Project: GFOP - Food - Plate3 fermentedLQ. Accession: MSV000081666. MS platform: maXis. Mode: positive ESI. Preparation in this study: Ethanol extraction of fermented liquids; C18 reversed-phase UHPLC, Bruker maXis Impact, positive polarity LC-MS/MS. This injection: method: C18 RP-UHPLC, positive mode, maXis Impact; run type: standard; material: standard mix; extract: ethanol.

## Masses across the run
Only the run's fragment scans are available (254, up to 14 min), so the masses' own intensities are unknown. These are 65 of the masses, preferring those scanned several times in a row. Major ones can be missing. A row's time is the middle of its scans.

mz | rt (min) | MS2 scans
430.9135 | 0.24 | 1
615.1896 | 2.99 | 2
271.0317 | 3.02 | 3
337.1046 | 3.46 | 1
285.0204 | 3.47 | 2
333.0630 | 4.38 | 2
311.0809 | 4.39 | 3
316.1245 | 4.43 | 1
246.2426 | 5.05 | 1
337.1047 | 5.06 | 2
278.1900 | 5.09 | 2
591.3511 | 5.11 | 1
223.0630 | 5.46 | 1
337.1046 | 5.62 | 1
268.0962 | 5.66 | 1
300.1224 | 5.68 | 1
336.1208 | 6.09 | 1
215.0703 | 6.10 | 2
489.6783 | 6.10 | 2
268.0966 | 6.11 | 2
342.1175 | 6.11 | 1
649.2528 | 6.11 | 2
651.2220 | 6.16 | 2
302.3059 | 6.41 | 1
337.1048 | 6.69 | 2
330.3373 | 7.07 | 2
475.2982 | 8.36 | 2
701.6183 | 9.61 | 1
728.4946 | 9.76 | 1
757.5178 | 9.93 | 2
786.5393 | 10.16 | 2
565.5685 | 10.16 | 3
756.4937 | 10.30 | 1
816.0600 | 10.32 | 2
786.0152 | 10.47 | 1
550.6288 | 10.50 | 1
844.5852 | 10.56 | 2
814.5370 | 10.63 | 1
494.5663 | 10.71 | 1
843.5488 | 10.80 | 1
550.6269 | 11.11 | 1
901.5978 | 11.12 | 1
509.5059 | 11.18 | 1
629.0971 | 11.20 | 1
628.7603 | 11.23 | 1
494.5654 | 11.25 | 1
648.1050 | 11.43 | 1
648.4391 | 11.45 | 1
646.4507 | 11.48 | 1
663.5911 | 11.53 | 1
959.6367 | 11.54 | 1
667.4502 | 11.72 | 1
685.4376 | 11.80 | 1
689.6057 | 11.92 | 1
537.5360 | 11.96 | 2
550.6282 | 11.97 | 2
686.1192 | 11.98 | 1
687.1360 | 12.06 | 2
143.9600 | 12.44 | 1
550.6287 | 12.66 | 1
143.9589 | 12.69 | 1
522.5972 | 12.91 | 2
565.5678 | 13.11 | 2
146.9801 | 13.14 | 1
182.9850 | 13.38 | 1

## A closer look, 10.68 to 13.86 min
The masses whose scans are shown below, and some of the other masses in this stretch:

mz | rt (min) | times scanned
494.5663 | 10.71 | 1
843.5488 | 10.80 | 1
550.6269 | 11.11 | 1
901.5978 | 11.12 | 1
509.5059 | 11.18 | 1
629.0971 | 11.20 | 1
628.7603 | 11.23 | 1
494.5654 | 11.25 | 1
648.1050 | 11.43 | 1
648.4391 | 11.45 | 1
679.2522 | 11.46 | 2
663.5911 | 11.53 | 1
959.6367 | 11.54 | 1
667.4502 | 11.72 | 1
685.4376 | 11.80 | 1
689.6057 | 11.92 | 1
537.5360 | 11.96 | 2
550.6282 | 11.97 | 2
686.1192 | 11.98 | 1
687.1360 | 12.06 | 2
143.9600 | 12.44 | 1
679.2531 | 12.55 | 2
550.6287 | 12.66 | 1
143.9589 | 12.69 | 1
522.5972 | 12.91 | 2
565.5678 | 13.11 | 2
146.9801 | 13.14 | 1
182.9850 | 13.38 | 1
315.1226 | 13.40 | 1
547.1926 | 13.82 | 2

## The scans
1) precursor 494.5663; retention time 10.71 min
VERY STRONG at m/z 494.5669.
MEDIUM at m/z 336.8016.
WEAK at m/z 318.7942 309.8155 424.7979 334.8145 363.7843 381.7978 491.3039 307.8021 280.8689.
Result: Likely inorganic or metal-containing ion. (p = 0.80)

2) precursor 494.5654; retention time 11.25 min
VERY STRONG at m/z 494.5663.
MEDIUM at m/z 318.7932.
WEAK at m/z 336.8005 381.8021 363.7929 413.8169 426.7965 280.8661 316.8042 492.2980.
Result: Likely inorganic or metal-containing ion. (p = 0.80)

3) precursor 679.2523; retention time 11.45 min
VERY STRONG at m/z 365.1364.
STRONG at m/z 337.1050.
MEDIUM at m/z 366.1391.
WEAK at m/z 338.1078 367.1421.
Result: Ranked ion formulas (unconfirmed): C40H39O10+ 0.14.

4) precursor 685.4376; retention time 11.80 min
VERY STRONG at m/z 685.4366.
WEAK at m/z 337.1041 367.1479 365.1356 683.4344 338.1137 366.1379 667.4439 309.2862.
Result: Best ion formula, uncertain: C42H63NaO4P+. This ion alone may not settle the call.

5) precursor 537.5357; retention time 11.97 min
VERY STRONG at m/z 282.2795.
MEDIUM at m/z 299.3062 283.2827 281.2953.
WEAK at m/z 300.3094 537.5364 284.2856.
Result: Tentatively N-[2-(hexadecanoylamino)ethyl]hexadecanamide, CCCCCCCCCCCCCCCC(=O)NCCNC(=O)CCCCCCCCCCCCCCC or a related isomer (C34H68N2O2, [M+H]+). (p = 0.68). Likely class: Fatty Acyls.
Peak formulas, by exact mass:
281.2953 C18H37N2+
282.2795 C18H36NO+
299.3062 C18H39N2O+
537.5364 C34H69N2O2+ (precursor)

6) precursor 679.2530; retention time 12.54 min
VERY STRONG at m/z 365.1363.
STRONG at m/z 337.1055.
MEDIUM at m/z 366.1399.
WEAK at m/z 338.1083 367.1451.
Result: Ranked ion formulas (unconfirmed): C38H40NaO10+ 0.09.

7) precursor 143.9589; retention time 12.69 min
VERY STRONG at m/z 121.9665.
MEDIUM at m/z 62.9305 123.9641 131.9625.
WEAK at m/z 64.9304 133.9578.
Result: Likely inorganic or metal-containing ion. (p = 0.80)

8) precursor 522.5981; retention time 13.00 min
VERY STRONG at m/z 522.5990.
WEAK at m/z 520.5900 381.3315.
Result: Best ion formula, uncertain: C36H76N+. A better scan would help confirm this.

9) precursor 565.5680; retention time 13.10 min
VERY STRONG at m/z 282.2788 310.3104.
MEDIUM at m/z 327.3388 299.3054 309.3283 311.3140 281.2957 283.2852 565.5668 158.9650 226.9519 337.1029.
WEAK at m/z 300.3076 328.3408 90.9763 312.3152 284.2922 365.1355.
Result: Tentatively N-[2-(hexadecanoylamino)ethyl]octadecanamide, CCCCCCCCCCCCCCCCCC(=O)NCCNC(=O)CCCCCCCCCCCCCCC or a related isomer (C36H72N2O2, [M+H]+). (p = 0.57).
Peak formulas, by exact mass:
281.2957 C18H37N2+
282.2788 C18H36NO+
299.3054 C18H39N2O+
309.3283 C20H41N2+
310.3104 C20H40NO+
327.3388 C20H43N2O+
565.5668 C36H73N2O2+ (precursor)

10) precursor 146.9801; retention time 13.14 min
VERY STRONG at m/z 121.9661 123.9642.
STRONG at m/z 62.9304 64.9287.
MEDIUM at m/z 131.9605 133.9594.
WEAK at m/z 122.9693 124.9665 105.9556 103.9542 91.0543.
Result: Likely inorganic or metal-containing ion. (p = 0.80)

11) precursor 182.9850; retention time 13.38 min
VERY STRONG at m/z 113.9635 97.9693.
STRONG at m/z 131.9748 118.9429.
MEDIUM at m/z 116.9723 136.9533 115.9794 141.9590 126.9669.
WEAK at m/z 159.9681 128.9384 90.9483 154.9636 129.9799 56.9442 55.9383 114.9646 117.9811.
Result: Likely inorganic or metal-containing ion. (p = 0.80)

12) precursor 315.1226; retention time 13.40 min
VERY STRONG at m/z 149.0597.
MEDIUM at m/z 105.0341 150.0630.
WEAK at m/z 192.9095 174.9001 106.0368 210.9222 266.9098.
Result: [M+H]+ of C18H18O5, probably Diethylene glycol dibenzoate, O=C(OCCOCCOC(=O)c1ccccc1)c1ccccc1. A better scan would help confirm this. (p = 0.77).
Candidates for C18H18O5 [M+H]+, with the chance of each:
Diethylene glycol dibenzoate, O=C(OCCOCCOC(=O)c1ccccc1)c1ccccc1 (0.77)
none of these (0.23)
Peak formulas, by exact mass:
105.0341 C7H5O+ benzoyl
149.0597 C9H9O2+ (*CCOC(=O)c1ccccc1)

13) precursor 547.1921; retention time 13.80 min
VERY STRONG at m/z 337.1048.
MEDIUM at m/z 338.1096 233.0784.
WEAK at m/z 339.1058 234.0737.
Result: Ranked ion formulas (unconfirmed): C26H31N2O11+ 0.10.

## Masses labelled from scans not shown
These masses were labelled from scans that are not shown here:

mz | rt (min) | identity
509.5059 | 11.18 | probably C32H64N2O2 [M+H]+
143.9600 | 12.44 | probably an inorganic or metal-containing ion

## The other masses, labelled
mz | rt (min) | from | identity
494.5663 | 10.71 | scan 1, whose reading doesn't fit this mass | unknown
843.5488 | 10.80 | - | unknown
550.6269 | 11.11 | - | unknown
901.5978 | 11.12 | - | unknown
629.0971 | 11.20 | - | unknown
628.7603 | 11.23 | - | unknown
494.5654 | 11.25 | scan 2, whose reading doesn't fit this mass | unknown
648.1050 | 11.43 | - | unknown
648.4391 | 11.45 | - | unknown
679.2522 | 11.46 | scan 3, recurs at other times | unknown (perhaps background, or a peak's tail)
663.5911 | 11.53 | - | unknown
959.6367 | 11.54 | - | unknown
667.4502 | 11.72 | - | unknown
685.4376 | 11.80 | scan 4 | tentatively C42H63NaO4P+
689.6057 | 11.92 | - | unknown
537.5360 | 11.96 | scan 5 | tentatively N-[2-(hexadecanoylamino)ethyl]hexadecanamide or an isomer, C34H68N2O2 [M+H]+, usually a lab contaminant
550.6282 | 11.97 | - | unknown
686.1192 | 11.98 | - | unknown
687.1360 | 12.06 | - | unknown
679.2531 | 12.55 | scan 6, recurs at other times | unknown (perhaps background, or a peak's tail)
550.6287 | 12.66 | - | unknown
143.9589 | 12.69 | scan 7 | probably an inorganic or metal-containing ion
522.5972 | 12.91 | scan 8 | tentatively C36H76N+
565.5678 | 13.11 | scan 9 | tentatively N-[2-(hexadecanoylamino)ethyl]octadecanamide or an isomer, C36H72N2O2 [M+H]+, usually a lab contaminant
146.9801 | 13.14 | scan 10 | probably an inorganic or metal-containing ion
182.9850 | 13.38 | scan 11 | probably an inorganic or metal-containing ion
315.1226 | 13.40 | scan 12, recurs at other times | likely Diethylene glycol dibenzoate, C18H18O5 [M+H]+, usually a lab contaminant (perhaps background, or a peak's tail)
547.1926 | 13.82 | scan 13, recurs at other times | unknown (perhaps background, or a peak's tail)